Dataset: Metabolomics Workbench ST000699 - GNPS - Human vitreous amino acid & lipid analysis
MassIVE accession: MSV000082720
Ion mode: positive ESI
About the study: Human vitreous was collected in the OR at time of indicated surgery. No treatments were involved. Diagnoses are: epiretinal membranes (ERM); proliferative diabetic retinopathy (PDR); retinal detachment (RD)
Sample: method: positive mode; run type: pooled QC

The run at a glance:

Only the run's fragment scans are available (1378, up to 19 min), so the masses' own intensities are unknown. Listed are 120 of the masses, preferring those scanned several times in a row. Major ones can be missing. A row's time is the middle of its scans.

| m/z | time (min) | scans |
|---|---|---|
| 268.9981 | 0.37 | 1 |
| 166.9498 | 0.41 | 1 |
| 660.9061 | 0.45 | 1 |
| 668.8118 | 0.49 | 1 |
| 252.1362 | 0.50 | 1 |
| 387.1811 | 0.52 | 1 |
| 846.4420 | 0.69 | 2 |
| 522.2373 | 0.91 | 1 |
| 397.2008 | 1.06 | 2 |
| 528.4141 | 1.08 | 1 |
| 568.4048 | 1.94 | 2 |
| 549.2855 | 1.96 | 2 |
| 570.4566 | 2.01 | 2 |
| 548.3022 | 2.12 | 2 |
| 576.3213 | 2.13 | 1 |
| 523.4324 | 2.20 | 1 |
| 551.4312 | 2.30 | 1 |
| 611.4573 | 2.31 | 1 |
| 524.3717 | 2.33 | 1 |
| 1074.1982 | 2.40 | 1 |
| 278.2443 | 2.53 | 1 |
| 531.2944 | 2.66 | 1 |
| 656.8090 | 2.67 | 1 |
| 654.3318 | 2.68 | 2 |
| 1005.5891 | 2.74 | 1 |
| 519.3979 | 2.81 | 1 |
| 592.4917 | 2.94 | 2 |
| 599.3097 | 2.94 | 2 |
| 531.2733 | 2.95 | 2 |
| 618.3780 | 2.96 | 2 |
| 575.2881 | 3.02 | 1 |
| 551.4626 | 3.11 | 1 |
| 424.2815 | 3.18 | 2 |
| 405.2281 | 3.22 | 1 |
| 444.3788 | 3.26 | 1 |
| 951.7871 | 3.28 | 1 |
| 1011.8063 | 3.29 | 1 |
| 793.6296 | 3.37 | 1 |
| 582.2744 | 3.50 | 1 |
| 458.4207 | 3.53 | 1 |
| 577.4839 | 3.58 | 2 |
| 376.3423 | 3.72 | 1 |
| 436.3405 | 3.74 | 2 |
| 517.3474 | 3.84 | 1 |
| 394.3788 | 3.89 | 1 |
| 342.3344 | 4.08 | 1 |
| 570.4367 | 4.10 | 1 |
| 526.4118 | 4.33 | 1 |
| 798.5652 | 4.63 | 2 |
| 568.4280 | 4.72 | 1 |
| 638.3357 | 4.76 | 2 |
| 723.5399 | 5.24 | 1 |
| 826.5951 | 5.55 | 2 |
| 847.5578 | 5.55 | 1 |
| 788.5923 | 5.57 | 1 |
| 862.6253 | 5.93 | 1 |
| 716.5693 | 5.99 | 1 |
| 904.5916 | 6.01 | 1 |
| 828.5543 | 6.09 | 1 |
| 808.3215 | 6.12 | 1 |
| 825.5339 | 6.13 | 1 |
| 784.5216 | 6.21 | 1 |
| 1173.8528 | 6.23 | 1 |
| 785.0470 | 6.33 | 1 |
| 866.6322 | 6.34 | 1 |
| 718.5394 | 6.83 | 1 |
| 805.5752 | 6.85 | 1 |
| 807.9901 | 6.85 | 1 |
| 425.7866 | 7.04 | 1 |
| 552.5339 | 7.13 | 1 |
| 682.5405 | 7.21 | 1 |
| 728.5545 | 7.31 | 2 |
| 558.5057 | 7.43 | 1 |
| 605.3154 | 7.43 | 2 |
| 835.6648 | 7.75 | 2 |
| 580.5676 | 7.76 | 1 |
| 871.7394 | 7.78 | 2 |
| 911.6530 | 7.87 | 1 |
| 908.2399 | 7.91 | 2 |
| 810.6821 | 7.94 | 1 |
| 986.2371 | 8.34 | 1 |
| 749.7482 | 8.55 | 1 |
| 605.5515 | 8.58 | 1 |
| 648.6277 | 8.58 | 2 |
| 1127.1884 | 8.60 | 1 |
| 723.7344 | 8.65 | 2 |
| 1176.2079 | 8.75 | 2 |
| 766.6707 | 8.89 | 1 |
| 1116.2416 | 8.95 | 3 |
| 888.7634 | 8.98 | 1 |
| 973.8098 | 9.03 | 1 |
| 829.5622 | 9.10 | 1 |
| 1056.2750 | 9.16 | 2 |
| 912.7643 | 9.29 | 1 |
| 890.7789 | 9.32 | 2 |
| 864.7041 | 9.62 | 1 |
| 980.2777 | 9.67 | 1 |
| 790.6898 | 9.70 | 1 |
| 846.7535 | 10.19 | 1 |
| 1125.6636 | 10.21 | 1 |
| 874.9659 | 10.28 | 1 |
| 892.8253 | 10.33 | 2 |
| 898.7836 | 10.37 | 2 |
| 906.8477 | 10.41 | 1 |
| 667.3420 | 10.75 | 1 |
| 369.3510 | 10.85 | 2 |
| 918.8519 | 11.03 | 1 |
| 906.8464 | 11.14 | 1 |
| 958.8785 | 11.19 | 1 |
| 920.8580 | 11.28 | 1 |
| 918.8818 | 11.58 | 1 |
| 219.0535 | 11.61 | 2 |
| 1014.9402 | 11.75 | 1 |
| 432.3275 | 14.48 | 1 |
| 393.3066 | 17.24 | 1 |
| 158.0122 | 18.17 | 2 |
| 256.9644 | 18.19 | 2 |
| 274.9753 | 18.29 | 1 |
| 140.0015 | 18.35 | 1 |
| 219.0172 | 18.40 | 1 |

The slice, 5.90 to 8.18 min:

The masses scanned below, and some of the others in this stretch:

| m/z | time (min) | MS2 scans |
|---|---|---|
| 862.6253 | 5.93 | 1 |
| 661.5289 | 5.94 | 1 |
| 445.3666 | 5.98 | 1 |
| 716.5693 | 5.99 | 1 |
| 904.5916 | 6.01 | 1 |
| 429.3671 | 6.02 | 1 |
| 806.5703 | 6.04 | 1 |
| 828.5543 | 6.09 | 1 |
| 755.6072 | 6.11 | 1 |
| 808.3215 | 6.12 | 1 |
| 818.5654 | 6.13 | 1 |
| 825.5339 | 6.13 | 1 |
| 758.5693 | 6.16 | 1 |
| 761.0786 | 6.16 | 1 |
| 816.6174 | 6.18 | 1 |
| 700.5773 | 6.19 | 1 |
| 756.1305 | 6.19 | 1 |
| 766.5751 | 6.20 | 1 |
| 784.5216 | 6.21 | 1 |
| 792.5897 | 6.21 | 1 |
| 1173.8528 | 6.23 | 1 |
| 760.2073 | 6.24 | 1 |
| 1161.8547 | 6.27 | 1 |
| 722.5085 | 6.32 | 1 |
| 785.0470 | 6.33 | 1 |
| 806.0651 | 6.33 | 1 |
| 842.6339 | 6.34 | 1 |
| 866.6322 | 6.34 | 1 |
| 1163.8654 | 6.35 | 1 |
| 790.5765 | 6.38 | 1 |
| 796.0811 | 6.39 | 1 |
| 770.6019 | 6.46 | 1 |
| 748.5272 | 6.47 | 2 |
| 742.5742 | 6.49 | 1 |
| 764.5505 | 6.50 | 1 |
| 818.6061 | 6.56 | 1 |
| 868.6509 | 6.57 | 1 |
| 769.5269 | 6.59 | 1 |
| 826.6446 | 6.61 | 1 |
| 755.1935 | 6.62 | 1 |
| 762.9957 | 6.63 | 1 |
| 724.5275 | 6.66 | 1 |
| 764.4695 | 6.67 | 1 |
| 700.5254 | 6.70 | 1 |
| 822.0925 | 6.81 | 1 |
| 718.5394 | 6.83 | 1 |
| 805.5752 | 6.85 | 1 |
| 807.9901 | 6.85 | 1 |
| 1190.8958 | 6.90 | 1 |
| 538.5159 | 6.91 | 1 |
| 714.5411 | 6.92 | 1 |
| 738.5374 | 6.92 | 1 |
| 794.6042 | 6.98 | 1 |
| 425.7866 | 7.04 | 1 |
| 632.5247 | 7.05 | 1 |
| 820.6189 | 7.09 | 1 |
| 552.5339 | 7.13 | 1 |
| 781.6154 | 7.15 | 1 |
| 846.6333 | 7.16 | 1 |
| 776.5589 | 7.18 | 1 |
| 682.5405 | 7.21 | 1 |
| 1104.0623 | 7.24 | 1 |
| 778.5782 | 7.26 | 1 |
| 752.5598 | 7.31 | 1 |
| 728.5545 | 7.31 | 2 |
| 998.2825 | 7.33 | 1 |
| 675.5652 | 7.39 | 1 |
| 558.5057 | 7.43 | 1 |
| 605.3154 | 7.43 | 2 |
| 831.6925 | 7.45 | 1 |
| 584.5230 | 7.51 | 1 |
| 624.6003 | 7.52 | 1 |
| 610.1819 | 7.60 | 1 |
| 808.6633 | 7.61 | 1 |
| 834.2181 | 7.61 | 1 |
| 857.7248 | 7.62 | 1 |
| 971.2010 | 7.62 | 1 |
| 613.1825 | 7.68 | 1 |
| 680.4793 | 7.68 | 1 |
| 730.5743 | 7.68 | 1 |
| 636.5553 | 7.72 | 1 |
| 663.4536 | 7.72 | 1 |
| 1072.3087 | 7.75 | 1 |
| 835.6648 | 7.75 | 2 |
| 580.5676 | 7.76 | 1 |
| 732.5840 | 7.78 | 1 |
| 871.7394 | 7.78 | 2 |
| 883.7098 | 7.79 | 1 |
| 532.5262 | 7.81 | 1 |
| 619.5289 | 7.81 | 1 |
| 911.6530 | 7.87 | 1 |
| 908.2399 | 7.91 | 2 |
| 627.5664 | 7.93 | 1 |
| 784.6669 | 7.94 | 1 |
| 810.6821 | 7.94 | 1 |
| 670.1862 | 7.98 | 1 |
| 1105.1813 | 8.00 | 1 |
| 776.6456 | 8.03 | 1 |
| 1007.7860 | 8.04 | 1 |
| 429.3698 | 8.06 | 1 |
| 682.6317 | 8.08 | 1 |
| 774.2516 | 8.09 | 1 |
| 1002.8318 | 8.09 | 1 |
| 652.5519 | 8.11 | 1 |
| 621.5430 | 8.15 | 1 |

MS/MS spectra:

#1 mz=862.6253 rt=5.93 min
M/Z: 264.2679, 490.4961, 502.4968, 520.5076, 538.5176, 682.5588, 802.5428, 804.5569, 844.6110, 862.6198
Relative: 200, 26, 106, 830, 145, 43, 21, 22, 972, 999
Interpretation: A weak lead: Hex2Cer 34:1;O2, C46H87NO13, [M+H]+.
Annotated peaks: 862.6198: precursor; 844.6110: C46H86NO12+ (H2O lost); 682.5588: C40H76NO7+ (C6H12O6 lost); 538.5176: C34H68NO3+; 520.5076: C34H66NO2+; 502.4968: C34H64NO+; 264.2679: C18H34N+

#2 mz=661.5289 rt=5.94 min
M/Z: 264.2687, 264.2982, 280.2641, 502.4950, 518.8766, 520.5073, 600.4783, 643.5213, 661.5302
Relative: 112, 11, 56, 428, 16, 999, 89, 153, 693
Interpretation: Probably PE-Cer 34:1;O2, C36H73N2O6P, as [M+H]+.
Annotated peaks: 661.5302: precursor; 643.5213: C36H72N2O5P+ (H2O lost); 600.4783: C34H67NO5P+ (C2H7NO lost); 520.5073: C34H66NO2+ (C2H8NO4P lost); 280.2641: C18H34NO+; 264.2687: C18H34N+

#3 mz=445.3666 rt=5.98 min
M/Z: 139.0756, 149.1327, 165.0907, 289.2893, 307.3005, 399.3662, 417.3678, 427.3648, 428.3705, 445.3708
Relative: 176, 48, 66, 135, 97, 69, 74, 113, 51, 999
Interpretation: Composition C29H49O3+; not identified further.

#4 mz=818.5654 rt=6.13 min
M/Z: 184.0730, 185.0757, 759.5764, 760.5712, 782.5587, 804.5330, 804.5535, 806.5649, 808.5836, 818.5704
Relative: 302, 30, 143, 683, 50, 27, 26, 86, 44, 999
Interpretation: Ion formula probably C47H81NO8P+.

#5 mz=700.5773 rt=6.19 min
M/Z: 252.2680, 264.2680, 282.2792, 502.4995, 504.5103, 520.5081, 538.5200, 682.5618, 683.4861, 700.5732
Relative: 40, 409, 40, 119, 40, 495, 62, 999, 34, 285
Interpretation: A weak lead: HexCer 34:1;O2, C40H77NO8, [M+H]+.
Annotated peaks: 700.5732: precursor; 682.5618: C40H76NO7+ (H2O lost); 538.5200: C34H68NO3+ (C6H10O5 lost); 520.5081: C34H66NO2+ (C6H12O6 lost); 502.4995: C34H64NO+ (C6H14O7 lost); 264.2680: C18H34N+; 252.2680: C17H34N+

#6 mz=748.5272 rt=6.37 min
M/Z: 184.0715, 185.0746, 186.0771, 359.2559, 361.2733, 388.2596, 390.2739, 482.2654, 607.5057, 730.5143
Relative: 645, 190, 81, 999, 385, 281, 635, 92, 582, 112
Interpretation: Composition C43H75NO7P+; not identified further.

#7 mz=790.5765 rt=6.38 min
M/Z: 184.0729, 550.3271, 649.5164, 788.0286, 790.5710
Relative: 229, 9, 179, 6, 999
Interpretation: Probably PC O-38:7, C46H80NO7P, as [M+H]+.
Annotated peaks: 790.5710: precursor; 184.0729: C5H15NO4P+

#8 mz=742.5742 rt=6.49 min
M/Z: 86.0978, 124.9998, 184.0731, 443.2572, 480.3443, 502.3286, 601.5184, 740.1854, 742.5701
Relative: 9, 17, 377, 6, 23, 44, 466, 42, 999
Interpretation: Level 3: PC O-34:3 | C42H80NO7P | [M+H]+. Sum composition; the individual chains are not resolved.
Annotated peaks: 742.5701: precursor; 601.5184: C39H69O4+; 502.3286: C26H49NO6P+; 480.3443: C24H51NO6P+; 184.0731: C5H15NO4P+

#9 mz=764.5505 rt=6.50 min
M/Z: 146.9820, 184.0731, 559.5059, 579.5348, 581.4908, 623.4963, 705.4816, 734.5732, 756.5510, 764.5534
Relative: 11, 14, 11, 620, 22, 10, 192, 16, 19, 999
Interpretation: Appears at about the same time as scan 8, and together they fit one molecule, C42H80NO7P, as [M+H]+ there and [M+Na]+ here. Probably PC O-34:3, C42H80NO7P, as [M+Na]+. This ion alone may not settle the call.
Annotated peaks: 764.5534: precursor; 705.4816: C39H71NaO7P+ (C3H9N lost)

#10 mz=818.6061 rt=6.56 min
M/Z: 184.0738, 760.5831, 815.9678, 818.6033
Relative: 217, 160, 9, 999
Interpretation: Ion C48H85NO7P+, likely [M+H]+ of C48H84NO7P; structure open.
Annotated peaks: 818.6033: precursor; 760.5831: C46H81O6P+•; 184.0738: C5H15NO4P+

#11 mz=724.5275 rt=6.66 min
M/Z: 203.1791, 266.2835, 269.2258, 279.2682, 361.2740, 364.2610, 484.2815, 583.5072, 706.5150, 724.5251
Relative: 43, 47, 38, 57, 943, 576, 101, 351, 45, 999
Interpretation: A weak lead: PE O-36:5, C41H74NO7P, [M+H]+.
Annotated peaks: 724.5251: precursor; 706.5150: C41H73NO6P+ (H2O lost); 583.5072: C39H67O3+ (C2H8NO4P lost); 484.2815: C25H43NO6P+; 364.2610: C18H39NO4P+; 361.2740: C23H37O3+; 279.2682: C19H35O+; 269.2258: C20H29+; 266.2835: C18H36N+; 203.1791: C15H23+

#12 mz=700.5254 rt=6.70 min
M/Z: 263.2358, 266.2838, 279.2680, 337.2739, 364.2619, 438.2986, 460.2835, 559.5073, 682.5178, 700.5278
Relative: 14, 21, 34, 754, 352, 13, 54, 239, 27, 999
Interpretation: A weak lead: PE O-34:3, C39H74NO7P, [M+H]+.
Annotated peaks: 700.5278: precursor; 559.5073: C37H67O3+ (C2H8NO4P lost); 460.2835: C23H43NO6P+; 337.2739: C21H37O3+; 279.2680: C19H35O+

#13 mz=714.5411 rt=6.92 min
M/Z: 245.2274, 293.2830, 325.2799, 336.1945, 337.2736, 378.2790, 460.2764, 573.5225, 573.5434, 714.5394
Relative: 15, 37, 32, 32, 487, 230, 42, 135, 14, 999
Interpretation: Ion formula probably C40H77NO7P+.
Annotated peaks: 714.5394: precursor; 573.5225: C38H69O3+ (C2H8NO4P lost); 337.2736: C21H37O3+; 293.2830: C20H37O+

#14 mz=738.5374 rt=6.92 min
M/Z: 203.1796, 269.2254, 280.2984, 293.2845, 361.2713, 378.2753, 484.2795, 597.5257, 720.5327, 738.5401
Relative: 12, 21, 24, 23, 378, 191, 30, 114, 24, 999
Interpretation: Composition C42H77NO7P+; not identified further.

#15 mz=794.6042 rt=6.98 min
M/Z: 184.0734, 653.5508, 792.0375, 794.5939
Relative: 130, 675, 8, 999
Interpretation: Ion C46H85NO7P+, likely [M+H]+ of C46H84NO7P; structure open. Likely class: Glycerophospholipids.
Annotated peaks: 184.0734: C5H15NO4P+

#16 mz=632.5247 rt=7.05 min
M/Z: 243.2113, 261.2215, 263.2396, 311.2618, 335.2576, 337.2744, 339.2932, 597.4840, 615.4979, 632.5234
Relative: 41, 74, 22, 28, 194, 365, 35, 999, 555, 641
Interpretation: Composition C39H70NO5+; not identified further. Likely class: Glycerolipids.
Annotated peaks: 632.5234: precursor; 615.4979: C39H67O5+ (NH3 lost); 337.2744: C21H37O3+; 335.2576: C21H35O3+; 261.2215: C18H29O+; 243.2113: C18H27+

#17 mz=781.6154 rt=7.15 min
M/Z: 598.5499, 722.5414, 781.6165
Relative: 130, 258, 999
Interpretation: Composition C43H87N2NaO6P+; not identified further. A better scan would help confirm this.

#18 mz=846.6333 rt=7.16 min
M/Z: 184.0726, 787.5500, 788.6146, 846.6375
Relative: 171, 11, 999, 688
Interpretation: Ion C50H89NO7P+, likely [M+H]+ of C50H88NO7P; structure open.
Annotated peaks: 846.6375: precursor; 788.6146: C48H85O6P+•; 184.0726: C5H15NO4P+

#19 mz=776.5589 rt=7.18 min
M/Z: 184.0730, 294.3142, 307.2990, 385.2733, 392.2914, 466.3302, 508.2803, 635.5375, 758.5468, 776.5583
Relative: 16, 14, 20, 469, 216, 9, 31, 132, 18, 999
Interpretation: A weak lead: PE O-40:7, C45H78NO7P, [M+H]+.
Annotated peaks: 776.5583: precursor; 508.2803: C27H43NO6P+; 392.2914: C20H43NO4P+; 307.2990: C21H39O+

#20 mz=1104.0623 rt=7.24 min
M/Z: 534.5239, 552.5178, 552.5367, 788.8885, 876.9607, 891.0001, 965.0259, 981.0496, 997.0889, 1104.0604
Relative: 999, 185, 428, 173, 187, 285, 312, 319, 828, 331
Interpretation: Ion formula probably C70H139N2O6+. A better scan would help confirm this.

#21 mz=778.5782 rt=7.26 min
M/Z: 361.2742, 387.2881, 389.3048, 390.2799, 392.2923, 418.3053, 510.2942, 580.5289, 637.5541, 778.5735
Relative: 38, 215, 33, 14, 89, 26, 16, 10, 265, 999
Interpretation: Composition C45H81NO7P+; not identified further. Likely class: Glycerophospholipids.
Annotated peaks: 778.5735: precursor; 392.2923: C20H43NO4P+; 389.3048: C25H41O3+; 387.2881: C25H39O3+; 361.2742: C23H37O3+

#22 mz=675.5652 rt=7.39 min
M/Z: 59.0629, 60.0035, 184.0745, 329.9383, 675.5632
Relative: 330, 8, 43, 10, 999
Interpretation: Ion formula probably C41H75N2O5+. This ion alone may not settle the call.

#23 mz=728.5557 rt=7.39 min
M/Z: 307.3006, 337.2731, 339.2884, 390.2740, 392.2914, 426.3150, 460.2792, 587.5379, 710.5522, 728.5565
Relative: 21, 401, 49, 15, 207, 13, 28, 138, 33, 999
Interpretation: A weak lead: PE O-36:3, C41H78NO7P, [M+H]+.
Annotated peaks: 728.5565: precursor; 710.5522: C41H77NO6P+ (H2O lost); 587.5379: C39H71O3+ (C2H8NO4P lost); 392.2914: C20H43NO4P+; 339.2884: C21H39O3+; 337.2731: C21H37O3+; 307.3006: C21H39O+

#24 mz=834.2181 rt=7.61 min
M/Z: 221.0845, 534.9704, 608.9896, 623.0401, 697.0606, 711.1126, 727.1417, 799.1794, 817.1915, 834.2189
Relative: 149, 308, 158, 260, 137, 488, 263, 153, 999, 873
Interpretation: Likely siloxane background ion. A better scan would help confirm this.

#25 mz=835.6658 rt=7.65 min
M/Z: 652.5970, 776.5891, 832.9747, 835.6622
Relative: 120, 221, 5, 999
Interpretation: Probably SM 42:2;O2, C47H93N2O6P, as [M+Na]+.
Annotated peaks: 835.6622: precursor; 776.5891: C44H84NNaO6P+ (C3H9N lost)

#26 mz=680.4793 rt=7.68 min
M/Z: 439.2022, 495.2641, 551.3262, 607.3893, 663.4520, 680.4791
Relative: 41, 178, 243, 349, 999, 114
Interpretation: [M+NH4]+ of C42H63O4P; probably Tris(2,4-di-tert-butylphenyl)phosphate, CC(C)(C)c1ccc(OP(=O)(Oc2ccc(C(C)(C)C)cc2C(C)(C)C)Oc2ccc(C(C)(C)C)cc2C(C)(C)C)c(C(C)(C)C)c1 or a near isomer. Likely class: Organic phosphoric acids and derivatives.
Annotated peaks: 680.4791: precursor; 663.4520: C42H64O4P+ (NH3 lost); 607.3893: C38H56O4P+ (C4H11N lost); 551.3262: C34H48O4P+ (C8H19N lost); 495.2641: C30H40O4P+ (C12H27N lost); 439.2022: C26H32O4P+
Candidates for C42H63O4P [M+NH4]+, with the chance of each: Tris(2,4-di-tert-butylphenyl)phosphate, CC(C)(C)c1ccc(OP(=O)(Oc2ccc(C(C)(C)C)cc2C(C)(C)C)Oc2ccc(C(C)(C)C)cc2C(C)(C)C)c(C(C)(C)C)c1, p=0.49; tris(3,5-ditert-butylphenyl) phosphate, CC(C)(C)c1cc(OP(=O)(Oc2cc(C(C)(C)C)cc(C(C)(C)C)c2)Oc2cc(C(C)(C)C)cc(C(C)(C)C)c2)cc(C(C)(C)C)c1, p=0.04; something else, p=0.47

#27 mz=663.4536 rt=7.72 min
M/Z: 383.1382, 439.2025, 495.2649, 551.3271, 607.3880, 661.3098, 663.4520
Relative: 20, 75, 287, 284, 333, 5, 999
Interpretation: Appears at about the same time as scan 26, and the two masses fit one molecule, C42H63O4P, as [M+NH4]+ there and [M+H]+ here. Neutral formula C42H63O4P ([M+H]+); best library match Tris(2,4-di-tert-butylphenyl)phosphate, SMILES c1(C(C)(C)C)cc(C(C)(C)C)ccc1OP(=O)(Oc1ccc(C(C)(C)C)cc1C(C)(C)C)Oc1ccc(C(C)(C)C)cc1C(C)(C)C. Class: Organic acids and derivatives > Organic phosphoric acids and derivatives.
Annotated peaks: 663.4520: precursor; 607.3880: C38H56O4P+ (C4H8 lost); 551.3271: C34H48O4P+ (C8H16 lost); 495.2649: C30H40O4P+ (C12H24 lost); 439.2025: C26H32O4P+

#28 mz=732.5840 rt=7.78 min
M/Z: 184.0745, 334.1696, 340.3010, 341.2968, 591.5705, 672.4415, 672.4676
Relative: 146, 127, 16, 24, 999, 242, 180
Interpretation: Precursor loses C2H8NO4P to 591.5705. Ranked ion formulas (unconfirmed): C41H83NO7P+, score 0.11.

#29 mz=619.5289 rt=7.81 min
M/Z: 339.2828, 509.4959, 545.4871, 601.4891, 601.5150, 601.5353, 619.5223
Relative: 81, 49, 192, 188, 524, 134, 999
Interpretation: Ranked ion formulas (unconfirmed): C34H71N2O7+, score 0.17.

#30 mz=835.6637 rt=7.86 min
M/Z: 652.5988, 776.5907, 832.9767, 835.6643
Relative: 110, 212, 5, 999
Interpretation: Probably SM 42:2;O2, C47H93N2O6P, as [M+Na]+.
Annotated peaks: 835.6643: precursor; 776.5907: C44H84NNaO6P+ (C3H9N lost)

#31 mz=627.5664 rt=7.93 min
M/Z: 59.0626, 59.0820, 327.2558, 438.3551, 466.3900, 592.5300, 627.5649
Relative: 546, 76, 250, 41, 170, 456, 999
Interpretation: Ion formula probably C37H75N2O5+. This ion alone may not settle the call.

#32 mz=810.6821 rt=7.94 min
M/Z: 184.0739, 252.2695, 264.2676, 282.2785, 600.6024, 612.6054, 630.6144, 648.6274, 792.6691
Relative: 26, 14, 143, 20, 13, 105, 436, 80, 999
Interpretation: A weak lead: HexCer 42:2;O2, C48H91NO8, [M+H]+.
Annotated peaks: 792.6691: C48H90NO7+ (H2O lost); 648.6274: C42H82NO3+ (C6H10O5 lost); 630.6144: C46H78+•; 264.2676: C18H34N+

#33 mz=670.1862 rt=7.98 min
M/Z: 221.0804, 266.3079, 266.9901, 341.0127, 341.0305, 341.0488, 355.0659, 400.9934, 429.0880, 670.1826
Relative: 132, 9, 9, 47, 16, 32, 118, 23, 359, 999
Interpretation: Likely siloxane background ion.

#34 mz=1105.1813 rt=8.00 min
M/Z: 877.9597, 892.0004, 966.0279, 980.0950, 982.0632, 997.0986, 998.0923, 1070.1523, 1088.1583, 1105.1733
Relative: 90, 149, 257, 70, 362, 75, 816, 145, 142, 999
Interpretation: Precursor loses NH3 to 1088.1583, H2O + NH3 to 1070.1523.

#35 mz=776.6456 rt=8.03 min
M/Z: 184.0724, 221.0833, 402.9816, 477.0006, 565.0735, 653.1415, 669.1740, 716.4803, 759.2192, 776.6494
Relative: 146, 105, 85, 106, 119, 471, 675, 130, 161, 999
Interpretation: Ion formula probably C44H91NO7P+. Much of the strong signal is not assigned to this ion.

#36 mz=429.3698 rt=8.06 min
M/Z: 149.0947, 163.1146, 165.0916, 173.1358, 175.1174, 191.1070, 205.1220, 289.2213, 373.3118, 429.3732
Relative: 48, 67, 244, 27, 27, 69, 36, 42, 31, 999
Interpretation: Ranked ion formulas (unconfirmed): C29H49O2+, score 0.31; C24H49N2O4+, score 0.09.

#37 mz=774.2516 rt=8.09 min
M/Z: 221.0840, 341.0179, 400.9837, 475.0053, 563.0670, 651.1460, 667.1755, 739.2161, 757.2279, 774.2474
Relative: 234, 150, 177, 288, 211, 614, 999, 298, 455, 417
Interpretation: Precursor loses NH3 to 757.2279, H2O + NH3 to 739.2161.

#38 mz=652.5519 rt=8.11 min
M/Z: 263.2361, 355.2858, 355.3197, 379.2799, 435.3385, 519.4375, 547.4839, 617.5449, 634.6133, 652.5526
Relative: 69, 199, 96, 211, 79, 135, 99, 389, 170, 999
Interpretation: Ion formula probably C39H74NO6+. A better scan would help confirm this.

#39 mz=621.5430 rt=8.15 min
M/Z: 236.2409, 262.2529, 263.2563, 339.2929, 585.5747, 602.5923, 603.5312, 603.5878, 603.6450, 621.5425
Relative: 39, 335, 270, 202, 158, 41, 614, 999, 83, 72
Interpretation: Ion formula probably C39H73O5+. Much of the strong signal is not assigned to this ion.

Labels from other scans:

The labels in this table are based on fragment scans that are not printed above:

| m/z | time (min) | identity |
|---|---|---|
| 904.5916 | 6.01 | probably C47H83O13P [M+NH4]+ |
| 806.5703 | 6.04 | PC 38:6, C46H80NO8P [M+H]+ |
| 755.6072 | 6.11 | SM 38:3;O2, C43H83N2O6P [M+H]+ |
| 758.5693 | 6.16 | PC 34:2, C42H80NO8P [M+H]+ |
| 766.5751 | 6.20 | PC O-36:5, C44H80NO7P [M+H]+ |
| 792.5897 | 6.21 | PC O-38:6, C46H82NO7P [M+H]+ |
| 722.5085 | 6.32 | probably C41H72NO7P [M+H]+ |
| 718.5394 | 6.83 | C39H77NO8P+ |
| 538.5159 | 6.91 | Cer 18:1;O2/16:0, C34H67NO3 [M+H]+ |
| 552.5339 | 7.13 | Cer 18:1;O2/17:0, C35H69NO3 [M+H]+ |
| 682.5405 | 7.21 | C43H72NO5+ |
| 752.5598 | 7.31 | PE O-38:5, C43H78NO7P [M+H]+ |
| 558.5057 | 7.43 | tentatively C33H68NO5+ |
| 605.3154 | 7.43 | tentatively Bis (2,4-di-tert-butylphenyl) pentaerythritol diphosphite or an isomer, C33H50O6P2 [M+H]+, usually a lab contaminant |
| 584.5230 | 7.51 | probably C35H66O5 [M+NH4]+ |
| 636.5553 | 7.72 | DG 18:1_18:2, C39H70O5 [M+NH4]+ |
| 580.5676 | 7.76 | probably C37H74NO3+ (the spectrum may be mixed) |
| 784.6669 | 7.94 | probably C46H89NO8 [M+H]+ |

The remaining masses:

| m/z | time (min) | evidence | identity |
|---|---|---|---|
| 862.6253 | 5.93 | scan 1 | tentatively Hex2Cer 34:1;O2, C46H87NO13 [M+H]+ |
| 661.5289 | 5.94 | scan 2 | likely PE-Cer 34:1;O2, C36H73N2O6P [M+H]+ |
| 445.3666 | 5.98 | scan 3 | probably C29H49O3+ |
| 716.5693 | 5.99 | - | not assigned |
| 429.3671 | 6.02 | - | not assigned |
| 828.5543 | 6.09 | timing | probably [M+Na]+ of the molecule that gives 806.5703 (PC 38:6) |
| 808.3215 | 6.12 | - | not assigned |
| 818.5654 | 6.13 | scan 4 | tentatively C47H81NO8P+ |
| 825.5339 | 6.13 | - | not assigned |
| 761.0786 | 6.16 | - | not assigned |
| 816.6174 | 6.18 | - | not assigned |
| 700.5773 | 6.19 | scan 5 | tentatively HexCer 34:1;O2, C40H77NO8 [M+H]+ |
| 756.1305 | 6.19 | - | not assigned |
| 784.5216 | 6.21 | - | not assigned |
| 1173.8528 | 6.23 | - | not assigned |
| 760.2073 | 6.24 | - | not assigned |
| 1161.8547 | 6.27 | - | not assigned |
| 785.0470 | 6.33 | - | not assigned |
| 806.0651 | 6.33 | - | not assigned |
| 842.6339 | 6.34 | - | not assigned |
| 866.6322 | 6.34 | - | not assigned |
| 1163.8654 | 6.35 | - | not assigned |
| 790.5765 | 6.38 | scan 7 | likely PC O-38:7, C46H80NO7P [M+H]+ |
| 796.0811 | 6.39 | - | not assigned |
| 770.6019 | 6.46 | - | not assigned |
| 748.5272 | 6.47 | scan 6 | probably C43H75NO7P+ |
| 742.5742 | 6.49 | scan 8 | PC O-34:3, C42H80NO7P [M+H]+ |
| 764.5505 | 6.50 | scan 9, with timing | probably [M+Na]+ of the molecule that gives 742.5742 (PC O-34:3) |
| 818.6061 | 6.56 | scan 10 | probably C48H84NO7P [M+H]+ |
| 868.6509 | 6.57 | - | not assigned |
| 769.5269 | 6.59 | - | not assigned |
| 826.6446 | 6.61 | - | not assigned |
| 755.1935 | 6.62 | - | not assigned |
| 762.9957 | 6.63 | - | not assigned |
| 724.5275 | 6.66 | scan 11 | tentatively PE O-36:5, C41H74NO7P [M+H]+ |
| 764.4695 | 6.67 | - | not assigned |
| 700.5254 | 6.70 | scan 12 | tentatively PE O-34:3, C39H74NO7P [M+H]+ |
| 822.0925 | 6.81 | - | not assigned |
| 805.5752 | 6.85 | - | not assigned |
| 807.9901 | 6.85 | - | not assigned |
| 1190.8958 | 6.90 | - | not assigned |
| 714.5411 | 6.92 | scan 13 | tentatively C40H77NO7P+ |
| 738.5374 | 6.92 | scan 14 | probably C42H77NO7P+ |
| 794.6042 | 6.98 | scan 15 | probably C46H84NO7P [M+H]+ |
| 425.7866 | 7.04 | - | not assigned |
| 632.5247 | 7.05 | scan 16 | C39H70NO5+ |
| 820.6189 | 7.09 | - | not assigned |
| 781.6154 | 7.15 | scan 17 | probably C43H87N2NaO6P+ |
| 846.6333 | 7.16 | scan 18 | probably C50H88NO7P [M+H]+ |
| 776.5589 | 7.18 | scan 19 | tentatively PE O-40:7, C45H78NO7P [M+H]+ |
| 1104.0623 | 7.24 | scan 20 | tentatively C70H139N2O6+ |
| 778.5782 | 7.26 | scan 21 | C45H81NO7P+ |
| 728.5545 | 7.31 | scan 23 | tentatively PE O-36:3, C41H78NO7P [M+H]+ |
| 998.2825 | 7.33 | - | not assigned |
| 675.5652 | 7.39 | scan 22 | tentatively C41H75N2O5+ |
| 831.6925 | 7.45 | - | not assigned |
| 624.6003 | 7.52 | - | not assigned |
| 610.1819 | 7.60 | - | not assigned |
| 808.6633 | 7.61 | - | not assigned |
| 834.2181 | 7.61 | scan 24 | probably a siloxane background ion |
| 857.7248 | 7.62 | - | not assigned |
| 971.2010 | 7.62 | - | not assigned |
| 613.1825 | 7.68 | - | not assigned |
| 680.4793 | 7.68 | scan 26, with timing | probably [M+NH4]+ of the molecule that gives 663.4536 (putatively Tris(2,4-di-tert-butylphenyl)phosphate), usually a lab contaminant |
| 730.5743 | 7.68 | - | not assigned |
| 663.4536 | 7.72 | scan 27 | putatively Tris(2,4-di-tert-butylphenyl)phosphate, C42H63O4P [M+H]+, usually a lab contaminant |
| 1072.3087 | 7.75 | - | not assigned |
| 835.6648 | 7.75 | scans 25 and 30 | likely SM 42:2;O2, C47H93N2O6P [M+Na]+ |
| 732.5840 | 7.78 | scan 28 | not assigned |
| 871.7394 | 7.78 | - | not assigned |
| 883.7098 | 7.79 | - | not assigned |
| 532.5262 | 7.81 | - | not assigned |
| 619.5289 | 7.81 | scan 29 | not assigned |
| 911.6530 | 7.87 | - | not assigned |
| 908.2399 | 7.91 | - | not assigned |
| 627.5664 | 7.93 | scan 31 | tentatively C37H75N2O5+ |
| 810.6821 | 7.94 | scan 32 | tentatively HexCer 42:2;O2, C48H91NO8 [M+H]+ |
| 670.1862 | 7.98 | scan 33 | probably a siloxane background ion |
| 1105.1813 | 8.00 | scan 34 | not assigned |
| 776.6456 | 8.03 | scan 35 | tentatively C44H91NO7P+ (the spectrum may be mixed) |
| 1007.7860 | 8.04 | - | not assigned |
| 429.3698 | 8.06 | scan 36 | not assigned |
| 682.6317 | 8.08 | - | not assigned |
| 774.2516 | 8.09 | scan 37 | not assigned |
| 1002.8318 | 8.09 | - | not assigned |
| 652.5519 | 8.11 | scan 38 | tentatively C39H74NO6+ |
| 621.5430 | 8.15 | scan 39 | tentatively C39H73O5+ (the spectrum may be mixed) |

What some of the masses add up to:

- At 6.04 min, 2 masses probably come from one molecule, PC 38:6 (C46H80NO8P): 806.5703 [M+H]+ and 828.5543 [M+Na]+.
- At 6.49 min, 2 masses probably come from one molecule, PC O-34:3 (C42H80NO7P): 742.5742 [M+H]+ and 764.5505 [M+Na]+.
- At 7.72 min, 2 masses probably come from one molecule, putatively Tris(2,4-di-tert-butylphenyl)phosphate (C42H63O4P), usually a lab contaminant: 663.4536 [M+H]+ and 680.4793 [M+NH4]+.